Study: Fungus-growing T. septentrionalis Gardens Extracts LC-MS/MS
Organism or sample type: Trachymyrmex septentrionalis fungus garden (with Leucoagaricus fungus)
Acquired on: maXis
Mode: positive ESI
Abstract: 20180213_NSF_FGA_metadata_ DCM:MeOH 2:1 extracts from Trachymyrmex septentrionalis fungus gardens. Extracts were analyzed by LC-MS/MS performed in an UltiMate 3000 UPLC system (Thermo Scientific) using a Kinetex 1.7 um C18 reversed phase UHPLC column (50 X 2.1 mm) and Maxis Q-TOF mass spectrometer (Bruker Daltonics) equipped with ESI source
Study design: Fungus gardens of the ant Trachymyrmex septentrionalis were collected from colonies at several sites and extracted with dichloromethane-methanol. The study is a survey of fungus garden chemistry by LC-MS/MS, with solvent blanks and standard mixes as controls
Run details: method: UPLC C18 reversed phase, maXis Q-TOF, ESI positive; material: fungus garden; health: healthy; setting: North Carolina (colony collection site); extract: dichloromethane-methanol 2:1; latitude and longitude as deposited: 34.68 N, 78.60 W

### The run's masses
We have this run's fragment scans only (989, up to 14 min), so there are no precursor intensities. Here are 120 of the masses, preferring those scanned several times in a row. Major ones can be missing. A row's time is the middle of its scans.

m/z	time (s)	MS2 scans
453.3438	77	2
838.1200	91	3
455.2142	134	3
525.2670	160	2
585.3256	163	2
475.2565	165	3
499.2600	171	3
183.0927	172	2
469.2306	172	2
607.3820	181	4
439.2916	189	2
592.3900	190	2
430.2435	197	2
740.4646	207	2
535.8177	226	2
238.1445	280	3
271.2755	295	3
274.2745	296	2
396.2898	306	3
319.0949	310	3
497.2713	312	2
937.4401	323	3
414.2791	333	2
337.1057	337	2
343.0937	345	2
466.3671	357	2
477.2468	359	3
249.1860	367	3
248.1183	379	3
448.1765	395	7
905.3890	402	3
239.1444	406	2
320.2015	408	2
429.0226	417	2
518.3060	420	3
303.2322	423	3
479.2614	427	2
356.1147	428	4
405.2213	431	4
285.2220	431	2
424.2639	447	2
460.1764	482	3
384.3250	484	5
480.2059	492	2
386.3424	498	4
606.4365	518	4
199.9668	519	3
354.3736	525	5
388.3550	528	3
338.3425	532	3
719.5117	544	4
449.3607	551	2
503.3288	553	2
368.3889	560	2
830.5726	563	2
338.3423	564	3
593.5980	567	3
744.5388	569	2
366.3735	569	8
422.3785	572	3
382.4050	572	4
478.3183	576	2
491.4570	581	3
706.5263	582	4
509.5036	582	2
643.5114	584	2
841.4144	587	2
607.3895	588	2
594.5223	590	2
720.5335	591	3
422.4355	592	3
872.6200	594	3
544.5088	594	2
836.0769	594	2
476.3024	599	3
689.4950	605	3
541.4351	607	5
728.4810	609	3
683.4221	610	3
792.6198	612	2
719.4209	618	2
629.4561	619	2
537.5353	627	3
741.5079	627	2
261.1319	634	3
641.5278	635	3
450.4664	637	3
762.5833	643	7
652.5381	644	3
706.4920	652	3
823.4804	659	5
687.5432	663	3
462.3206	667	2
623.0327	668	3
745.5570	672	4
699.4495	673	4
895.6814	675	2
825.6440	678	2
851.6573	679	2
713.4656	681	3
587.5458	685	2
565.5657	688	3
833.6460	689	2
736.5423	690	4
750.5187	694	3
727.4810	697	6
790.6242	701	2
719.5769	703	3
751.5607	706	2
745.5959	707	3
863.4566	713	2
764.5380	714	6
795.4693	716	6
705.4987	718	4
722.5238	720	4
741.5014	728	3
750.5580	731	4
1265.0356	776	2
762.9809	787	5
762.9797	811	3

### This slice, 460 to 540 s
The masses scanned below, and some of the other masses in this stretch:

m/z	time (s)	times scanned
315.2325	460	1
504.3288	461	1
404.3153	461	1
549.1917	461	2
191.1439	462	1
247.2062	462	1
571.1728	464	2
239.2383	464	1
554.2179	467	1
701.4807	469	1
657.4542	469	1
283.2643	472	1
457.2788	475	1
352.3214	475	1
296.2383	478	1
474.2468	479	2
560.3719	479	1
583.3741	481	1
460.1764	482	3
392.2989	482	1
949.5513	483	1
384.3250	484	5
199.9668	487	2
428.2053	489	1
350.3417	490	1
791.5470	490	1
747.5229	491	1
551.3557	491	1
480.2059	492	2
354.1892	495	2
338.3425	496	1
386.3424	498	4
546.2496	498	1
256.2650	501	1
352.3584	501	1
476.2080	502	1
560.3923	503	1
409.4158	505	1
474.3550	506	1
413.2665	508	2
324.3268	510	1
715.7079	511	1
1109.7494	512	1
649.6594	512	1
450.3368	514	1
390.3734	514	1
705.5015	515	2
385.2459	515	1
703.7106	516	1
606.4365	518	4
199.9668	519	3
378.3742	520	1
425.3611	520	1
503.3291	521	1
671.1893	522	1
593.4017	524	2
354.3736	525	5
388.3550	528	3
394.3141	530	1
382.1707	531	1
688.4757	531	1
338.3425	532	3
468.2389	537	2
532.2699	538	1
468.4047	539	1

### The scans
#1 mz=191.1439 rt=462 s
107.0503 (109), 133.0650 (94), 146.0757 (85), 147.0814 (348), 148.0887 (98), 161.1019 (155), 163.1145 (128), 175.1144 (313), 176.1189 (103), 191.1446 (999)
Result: Ion formula probably C13H19O+. This scan alone may not settle the call.

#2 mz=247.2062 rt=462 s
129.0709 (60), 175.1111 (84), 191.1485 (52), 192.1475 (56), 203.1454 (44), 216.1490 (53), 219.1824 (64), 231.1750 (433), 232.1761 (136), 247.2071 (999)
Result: Ion formula probably C17H27O+. (p = 0.62).
Candidates for C17H26O [M+H]+, with the chance of each:
C=C1C(C)=C(C)C(=O)C(C(C)(C)CC(C)C)=C1C, p=0.11
something else, p=0.89
Assigned peaks:
247.2071 = precursor
231.1750 = C16H23O+ loss of CH4
175.1111 = C12H15O+ loss of C5H12
129.0709 = C10H9+

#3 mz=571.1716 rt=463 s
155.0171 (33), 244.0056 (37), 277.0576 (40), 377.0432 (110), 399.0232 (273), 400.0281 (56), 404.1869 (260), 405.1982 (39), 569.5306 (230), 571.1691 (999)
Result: Ion formula probably C27H36N2NaO4S3+. This ion alone may not settle the call.

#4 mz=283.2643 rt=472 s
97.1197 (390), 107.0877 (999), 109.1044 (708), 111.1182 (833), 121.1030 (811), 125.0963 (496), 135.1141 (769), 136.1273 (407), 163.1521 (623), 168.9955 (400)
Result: Ion formula probably C18H35O2+. Much of the strong signal is not assigned to this ion.

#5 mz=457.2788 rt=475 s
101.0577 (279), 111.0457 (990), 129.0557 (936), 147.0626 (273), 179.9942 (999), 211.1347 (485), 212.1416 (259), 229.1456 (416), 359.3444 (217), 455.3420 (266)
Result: Ion formula probably C24H41O8+. This scan alone may not settle the call. Much of the strong signal is not assigned to this ion.

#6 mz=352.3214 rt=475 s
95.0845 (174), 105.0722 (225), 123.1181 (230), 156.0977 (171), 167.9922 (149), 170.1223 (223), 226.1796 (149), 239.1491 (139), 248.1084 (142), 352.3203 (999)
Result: Ion formula probably C22H42NO2+. Much of the strong signal is not assigned to this ion.

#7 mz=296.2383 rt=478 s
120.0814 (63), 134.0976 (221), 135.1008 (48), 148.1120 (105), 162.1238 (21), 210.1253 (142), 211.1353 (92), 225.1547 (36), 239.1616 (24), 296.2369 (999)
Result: C21H30N+; most likely C21H29N as [M+H]+. No structure assigned. This scan alone may not settle the call. (p = 0.87).
Assigned peaks:
296.2369 = precursor
211.1353 = C15H17N+•
148.1120 = C10H14N+
134.0976 = C9H12N+
120.0814 = C8H10N+

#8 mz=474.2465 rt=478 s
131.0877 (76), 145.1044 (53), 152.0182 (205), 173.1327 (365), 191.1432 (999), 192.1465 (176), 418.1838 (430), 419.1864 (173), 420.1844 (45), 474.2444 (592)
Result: Precursor loses C4H8 to 418.1838. Fragments with one fitting formula: 173.1327 C13H17+. No formula scored well. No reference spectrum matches.

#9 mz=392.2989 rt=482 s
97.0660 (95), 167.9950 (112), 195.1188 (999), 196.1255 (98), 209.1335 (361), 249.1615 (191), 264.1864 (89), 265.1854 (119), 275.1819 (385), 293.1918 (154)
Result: Fragments with one fitting formula: 97.0660 C6H9O+. No formula scored well. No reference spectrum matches.

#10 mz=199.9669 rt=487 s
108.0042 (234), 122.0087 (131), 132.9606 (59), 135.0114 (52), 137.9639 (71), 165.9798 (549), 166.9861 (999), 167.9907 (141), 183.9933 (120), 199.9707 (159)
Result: Ion formula probably C7H6NS3+. This scan alone may not settle the call. (p = 0.68).
Assigned peaks:
166.9861 = C7H5NS2+•
108.0042 = C6H4S+•

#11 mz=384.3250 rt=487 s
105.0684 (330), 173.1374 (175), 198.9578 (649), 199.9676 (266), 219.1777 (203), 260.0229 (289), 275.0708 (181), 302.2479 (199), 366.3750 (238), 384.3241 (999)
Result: Ion formula probably C26H42NO+. This scan alone may not settle the call. Much of the strong signal is not assigned to this ion.

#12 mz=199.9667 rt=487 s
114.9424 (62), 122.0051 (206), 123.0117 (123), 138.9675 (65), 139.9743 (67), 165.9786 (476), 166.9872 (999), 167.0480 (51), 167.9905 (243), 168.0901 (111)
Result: C7H6NS3+; most likely C7H5NS3 as [M+H]+. No structure assigned. (p = 0.95).
Candidates for C7H5NS3 [M+H]+, with the chance of each:
2-(disulfanyl)-1,3-benzothiazole, SSc1nc2ccccc2s1, p=0.20
something else, p=0.80
Assigned peaks:
166.9872 = C7H5NS2+•
165.9786 = C7H4NS2+ loss of H2S
122.0051 = C6H4NS+ loss of CH2S2

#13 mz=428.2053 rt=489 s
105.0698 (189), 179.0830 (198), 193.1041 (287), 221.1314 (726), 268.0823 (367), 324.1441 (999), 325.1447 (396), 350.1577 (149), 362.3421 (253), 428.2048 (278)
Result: Precursor loses C6H6 to 350.1577. Fragments with one fitting formula: 105.0698 C8H9+. No formula scored well. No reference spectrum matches.

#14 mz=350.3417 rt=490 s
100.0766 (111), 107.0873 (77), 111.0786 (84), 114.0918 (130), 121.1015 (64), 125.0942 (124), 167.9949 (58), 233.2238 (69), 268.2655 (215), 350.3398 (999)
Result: Ion formula probably C23H44NO+.

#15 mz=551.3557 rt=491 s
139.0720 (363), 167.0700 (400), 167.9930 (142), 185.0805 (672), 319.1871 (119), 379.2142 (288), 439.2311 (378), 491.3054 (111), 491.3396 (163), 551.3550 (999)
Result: C29H52NaO8+; most likely C29H52O8 as [M+Na]+. No structure assigned. This scan alone may not settle the call. (p = 0.78).
Assigned peaks:
551.3550 = precursor
491.3396 = C29H47O6+
439.2311 = C21H36NaO8+
319.1871 = C17H28NaO4+
185.0805 = C9H13O4+
167.0700 = C9H11O3+
139.0720 = C6H12NaO2+

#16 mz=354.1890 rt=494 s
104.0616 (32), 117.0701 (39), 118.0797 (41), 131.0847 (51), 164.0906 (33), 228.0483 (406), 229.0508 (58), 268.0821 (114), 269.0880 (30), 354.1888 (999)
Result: Fragments with one fitting formula: 117.0701 C9H9+. No formula scored well. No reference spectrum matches.

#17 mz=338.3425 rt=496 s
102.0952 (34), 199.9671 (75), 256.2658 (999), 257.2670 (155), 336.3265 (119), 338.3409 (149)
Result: The ion is C22H44NO+.

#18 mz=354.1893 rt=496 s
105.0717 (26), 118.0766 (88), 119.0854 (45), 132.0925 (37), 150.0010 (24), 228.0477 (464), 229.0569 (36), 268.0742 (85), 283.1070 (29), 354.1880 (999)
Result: Fragments with one fitting formula: 119.0854 C9H11+. Candidate ion formulas, none certain: C22H28NOS+, score 0.17. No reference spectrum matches.

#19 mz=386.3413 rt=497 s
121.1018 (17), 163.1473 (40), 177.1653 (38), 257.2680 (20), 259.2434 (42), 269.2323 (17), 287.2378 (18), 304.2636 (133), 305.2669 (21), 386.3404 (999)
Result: Ion formula probably C26H44NO+. (p = 0.86).
Candidates for C26H43NO [M+H]+, with the chance of each:
C=C1CCC2C(CC)(CCC3C(C)(C(=O)NC4CCCCC4)CCCC23C)C1, p=0.10
CC1CCC2C(CCC3C2CCC2(C)C(C(=O)NC4CCCCC4)CCC32)C1, p=0.06
C=CC1(C)CCC2C(CCC3C(C)(C(=O)NC4CCCCC4)CCCC23C)C1, p=0.06
something else, p=0.78
Assigned peaks:
386.3404 = precursor
304.2636 = C20H34NO+ loss of C6H10
287.2378 = C20H31O+ loss of C6H13N
259.2434 = C19H31+
177.1653 = C13H21+
163.1473 = C12H19+
121.1018 = C9H13+

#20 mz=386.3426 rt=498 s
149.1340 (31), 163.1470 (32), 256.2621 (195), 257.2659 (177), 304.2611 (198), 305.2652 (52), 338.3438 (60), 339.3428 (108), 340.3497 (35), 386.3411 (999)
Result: Ion formula probably C26H44NO+.

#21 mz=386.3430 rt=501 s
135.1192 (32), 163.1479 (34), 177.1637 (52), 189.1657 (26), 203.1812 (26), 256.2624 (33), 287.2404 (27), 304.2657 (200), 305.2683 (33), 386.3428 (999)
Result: Ion formula probably C26H44NO+. (p = 0.68).
Candidates for C26H43NO [M+H]+, with the chance of each:
C=C1CCC2C(CC)(CCC3C(C)(C(=O)NC4CCCCC4)CCCC23C)C1, p=0.14
C=CC1(C)CCC2C(CCC3C(C)(C(=O)NC4CCCCC4)CCCC23C)C1, p=0.04
CC(C)CCCCC1CCC2C3CC=C4CC(N=O)CCC4(C)C3CCC12C, p=0.03
something else, p=0.79
Assigned peaks:
386.3428 = precursor
304.2657 = C20H34NO+ loss of C6H10
256.2624 = C16H34NO+
203.1812 = C15H23+
177.1637 = C13H21+
163.1479 = C12H19+

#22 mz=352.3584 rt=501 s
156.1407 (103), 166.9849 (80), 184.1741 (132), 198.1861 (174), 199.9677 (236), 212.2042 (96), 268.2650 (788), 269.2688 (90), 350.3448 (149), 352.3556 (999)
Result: [M+H]+ of C23H45NO; a weak lead is amylamine-C18:1, CCCCCCCCC=CCCCCCCCC(=O)NCCCCC or something close to it. (p = 0.57).
Candidates for C23H45NO [M+H]+, with the chance of each:
amylamine-C18:1, CCCCCCCCC=CCCCCCCCC(=O)NCCCCC, p=0.19
something else, p=0.81
Assigned peaks:
352.3556 = precursor
268.2650 = C17H34NO+ loss of C6H12
198.1861 = C12H24NO+

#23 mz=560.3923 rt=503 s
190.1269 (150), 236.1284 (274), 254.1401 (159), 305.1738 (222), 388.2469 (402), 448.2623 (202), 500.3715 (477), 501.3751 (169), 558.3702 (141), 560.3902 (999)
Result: C31H55NNaO6+; most likely C31H55NO6 as [M+Na]+. No structure assigned. (p = 0.83).
Assigned peaks:
560.3902 = precursor
500.3715 = C29H51NNaO4+ loss of C2H4O2
388.2469 = C21H35NNaO4+
254.1401 = C13H20NO4+
236.1284 = C13H18NO3+

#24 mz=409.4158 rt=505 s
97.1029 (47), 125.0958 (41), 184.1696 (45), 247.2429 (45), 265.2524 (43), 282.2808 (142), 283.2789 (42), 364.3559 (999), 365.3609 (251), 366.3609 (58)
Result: C26H53N2O+; most likely C26H52N2O as [M+H]+. No structure assigned. (p = 0.82). Class: Fatty Acyls.
Assigned peaks:
364.3559 = C24H46NO+ loss of C2H7N
282.2808 = C18H36NO+
265.2524 = C18H33O+
184.1696 = C11H22NO+
125.0958 = C8H13O+

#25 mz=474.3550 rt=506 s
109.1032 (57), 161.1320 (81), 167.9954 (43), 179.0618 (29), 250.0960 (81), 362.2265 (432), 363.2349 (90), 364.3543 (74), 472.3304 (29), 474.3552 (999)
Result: Ion formula probably C29H48NO4+. This scan alone may not settle the call.

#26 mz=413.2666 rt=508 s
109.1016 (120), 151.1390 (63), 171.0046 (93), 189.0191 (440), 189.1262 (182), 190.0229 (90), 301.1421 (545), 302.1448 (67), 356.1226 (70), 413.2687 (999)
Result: [M+Na]+ of C24H38O4; a weak lead is Dioctyl Phthalate, CCCCCCCCOC(=O)c1ccccc1C(=O)OCCCCCCCC or something close to it. (p = 0.65). Class: Benzene and substituted derivatives.
Candidates for C24H38O4 [M+Na]+, with the chance of each:
Dioctyl Phthalate, CCCCCCCCOC(=O)c1ccccc1C(=O)OCCCCCCCC, p=0.32
Diisooctyl phthalate, CC(C)CCCCCOC(=O)c1ccccc1C(=O)OCCCCCC(C)C, p=0.22
something else, p=0.46
Assigned peaks:
413.2687 = precursor
301.1421 = C16H22NaO4+
109.1016 = C8H13+

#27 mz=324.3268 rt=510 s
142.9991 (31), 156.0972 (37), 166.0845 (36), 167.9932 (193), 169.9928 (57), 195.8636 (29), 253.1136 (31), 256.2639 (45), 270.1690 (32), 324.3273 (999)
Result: Precursor loses C5H8 to 256.2639. No formula scored well. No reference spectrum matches.

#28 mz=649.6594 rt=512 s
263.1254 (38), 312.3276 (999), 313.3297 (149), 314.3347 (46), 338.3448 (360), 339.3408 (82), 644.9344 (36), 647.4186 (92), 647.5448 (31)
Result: Candidate ion formulas, none certain: C42H85N2O2+, score 0.29. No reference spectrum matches.

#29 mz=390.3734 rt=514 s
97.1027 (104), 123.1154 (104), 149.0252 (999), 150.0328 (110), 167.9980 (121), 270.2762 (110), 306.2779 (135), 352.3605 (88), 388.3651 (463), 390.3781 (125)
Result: No formula scored well. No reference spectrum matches.

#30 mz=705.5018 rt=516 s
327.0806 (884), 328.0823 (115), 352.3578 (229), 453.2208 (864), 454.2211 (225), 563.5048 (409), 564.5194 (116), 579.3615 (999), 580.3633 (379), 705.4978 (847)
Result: No formula scored well. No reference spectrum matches.

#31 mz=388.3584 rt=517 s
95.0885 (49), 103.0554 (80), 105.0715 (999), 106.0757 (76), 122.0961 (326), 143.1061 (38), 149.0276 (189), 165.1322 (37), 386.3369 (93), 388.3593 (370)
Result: The ion is C26H46NO+. This scan alone may not settle the call. Much of the strong signal is not assigned to this ion.

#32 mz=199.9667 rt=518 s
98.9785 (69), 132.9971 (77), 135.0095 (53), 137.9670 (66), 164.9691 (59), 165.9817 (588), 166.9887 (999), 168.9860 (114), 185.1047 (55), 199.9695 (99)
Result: Ion formula probably C7H6NS3+. This scan alone may not settle the call. Much of the strong signal is not assigned to this ion.

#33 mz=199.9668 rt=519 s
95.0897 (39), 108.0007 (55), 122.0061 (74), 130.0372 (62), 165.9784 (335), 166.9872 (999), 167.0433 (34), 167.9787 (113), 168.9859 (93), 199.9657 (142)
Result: Ion formula probably C7H6NS3+. This scan alone may not settle the call. (p = 0.70).
Assigned peaks:
199.9657 = precursor
166.9872 = C7H5NS2+•
165.9784 = C7H4NS2+ loss of H2S
122.0061 = C6H4NS+ loss of CH2S2

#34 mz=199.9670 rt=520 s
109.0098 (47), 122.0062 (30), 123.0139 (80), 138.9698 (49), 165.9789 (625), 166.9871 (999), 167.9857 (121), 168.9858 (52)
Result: C7H6NS3+; most likely C7H5NS3 as [M+H]+. No structure assigned. (p = 0.99).
Candidates for C7H5NS3 [M+H]+, with the chance of each:
2-(disulfanyl)-1,3-benzothiazole, SSc1nc2ccccc2s1, p=0.29
something else, p=0.71
Assigned peaks:
166.9871 = C7H5NS2+•
165.9789 = C7H4NS2+ loss of H2S
109.0098 = C6H5S+ loss of CHNS2

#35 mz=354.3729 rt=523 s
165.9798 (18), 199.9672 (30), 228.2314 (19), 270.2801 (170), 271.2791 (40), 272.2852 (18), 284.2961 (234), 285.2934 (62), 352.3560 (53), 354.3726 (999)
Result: C23H48NO+; most likely C23H47NO as [M+H]+. No structure assigned. (p = 0.97).
Candidates for C23H47NO [M+H]+, with the chance of each:
N-hexylheptadecanamide, CCCCCCCCCCCCCCCCC(=O)NCCCCCC, p=0.07
N-(3-methylbutyl)octadecanamide, CCCCCCCCCCCCCCCCCC(=O)NCCC(C)C, p=0.07
amylamine-C18:0, CCCCCCCCCCCCCCCCCC(=O)NCCCCC, p=0.07
something else, p=0.79
Assigned peaks:
354.3726 = precursor
284.2961 = C18H38NO+ loss of C5H10
270.2801 = C17H36NO+ loss of C6H12
228.2314 = C14H30NO+

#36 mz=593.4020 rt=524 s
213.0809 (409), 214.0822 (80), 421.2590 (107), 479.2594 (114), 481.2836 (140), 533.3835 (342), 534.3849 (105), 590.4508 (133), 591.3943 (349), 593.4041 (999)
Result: Ion formula probably C32H58NaO8+. This scan alone may not settle the call.

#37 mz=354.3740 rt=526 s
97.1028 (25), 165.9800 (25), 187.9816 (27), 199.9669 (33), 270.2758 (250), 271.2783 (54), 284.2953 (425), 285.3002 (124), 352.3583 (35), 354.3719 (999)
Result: [M+H]+ of C23H47NO; probably amylamine-C18:0, CCCCCCCCCCCCCCCCCC(=O)NCCCCC or a near isomer.

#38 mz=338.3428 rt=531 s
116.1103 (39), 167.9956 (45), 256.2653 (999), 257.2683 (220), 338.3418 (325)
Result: [M+H]+ of C22H43NO; a weak lead is N-cyclohexylhexadecanamide, CCCCCCCCCCCCCCCC(=O)NC1CCCCC1 or something close to it. This scan alone may not settle the call. (p = 0.67).
Assigned peaks:
338.3418 = precursor
256.2653 = C16H34NO+ loss of C6H10

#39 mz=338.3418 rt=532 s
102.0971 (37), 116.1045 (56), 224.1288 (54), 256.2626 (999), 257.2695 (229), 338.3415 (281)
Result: [M+H]+ of C22H43NO; a weak lead is N-cyclohexylhexadecanamide, CCCCCCCCCCCCCCCC(=O)NC1CCCCC1 or something close to it. This scan alone may not settle the call. (p = 0.67).
Assigned peaks:
338.3415 = precursor
256.2626 = C16H34NO+ loss of C6H10

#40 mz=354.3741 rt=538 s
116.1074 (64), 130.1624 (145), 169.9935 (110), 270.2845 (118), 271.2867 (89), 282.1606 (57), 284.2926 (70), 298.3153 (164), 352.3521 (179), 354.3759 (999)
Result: Ion formula probably C23H48NO+. This scan alone may not settle the call.

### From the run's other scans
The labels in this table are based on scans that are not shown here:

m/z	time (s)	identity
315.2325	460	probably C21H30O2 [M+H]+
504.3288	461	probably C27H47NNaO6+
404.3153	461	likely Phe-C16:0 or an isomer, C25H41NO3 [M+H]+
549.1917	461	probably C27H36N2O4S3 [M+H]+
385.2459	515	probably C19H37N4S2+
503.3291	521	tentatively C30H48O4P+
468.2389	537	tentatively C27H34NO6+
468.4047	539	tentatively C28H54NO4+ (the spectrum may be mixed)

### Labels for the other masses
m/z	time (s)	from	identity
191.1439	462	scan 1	tentatively C13H19O+
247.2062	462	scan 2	tentatively C17H27O+
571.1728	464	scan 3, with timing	probably [M+Na]+ of the molecule that gives 549.1917 (C27H36N2O4S3)
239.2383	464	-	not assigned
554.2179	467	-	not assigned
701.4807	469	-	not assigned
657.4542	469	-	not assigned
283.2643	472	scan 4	tentatively C18H35O2+ (the spectrum may be mixed)
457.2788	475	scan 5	tentatively C24H41O8+ (the spectrum may be mixed)
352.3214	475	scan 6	tentatively C22H42NO2+ (the spectrum may be mixed)
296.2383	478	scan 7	probably C21H29N [M+H]+
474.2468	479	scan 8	not assigned
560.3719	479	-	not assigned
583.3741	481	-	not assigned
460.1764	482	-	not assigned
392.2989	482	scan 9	not assigned
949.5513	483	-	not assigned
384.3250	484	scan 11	tentatively C26H42NO+ (the spectrum may be mixed)
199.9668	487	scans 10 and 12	probably C7H5NS3 [M+H]+
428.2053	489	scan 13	not assigned
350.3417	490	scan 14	tentatively C23H44NO+
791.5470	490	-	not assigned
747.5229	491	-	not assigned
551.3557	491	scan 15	probably C29H52O8 [M+Na]+
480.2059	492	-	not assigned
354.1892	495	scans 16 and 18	not assigned
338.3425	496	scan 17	probably C22H44NO+
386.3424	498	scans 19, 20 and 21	tentatively C26H44NO+
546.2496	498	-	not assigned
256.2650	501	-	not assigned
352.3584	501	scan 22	tentatively amylamine-C18:1 or an isomer, C23H45NO [M+H]+, usually a lab contaminant
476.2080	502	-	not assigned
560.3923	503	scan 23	probably C31H55NO6 [M+Na]+
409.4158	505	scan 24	probably C26H52N2O [M+H]+
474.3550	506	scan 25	tentatively C29H48NO4+
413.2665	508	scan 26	tentatively Dioctyl Phthalate or an isomer, C24H38O4 [M+Na]+, usually a lab contaminant
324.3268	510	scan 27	not assigned
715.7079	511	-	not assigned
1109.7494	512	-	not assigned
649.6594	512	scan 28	not assigned
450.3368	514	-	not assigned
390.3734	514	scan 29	not assigned
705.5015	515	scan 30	not assigned
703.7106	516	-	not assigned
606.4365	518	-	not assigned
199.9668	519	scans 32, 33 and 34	probably C7H5NS3 [M+H]+
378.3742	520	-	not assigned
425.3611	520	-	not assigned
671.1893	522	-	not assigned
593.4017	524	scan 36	tentatively C32H58NaO8+
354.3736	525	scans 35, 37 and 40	likely amylamine-C18:0 or an isomer, C23H47NO [M+H]+
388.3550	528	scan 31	probably C26H46NO+ (the spectrum may be mixed)
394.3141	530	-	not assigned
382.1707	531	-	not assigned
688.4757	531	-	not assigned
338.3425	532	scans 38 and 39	tentatively N-cyclohexylhexadecanamide or an isomer, C22H43NO [M+H]+, usually a lab contaminant
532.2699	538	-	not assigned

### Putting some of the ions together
- At 461 s, 2 masses probably come from one molecule, C27H36N2O4S3: 549.1917 [M+H]+ and 571.1728 [M+Na]+.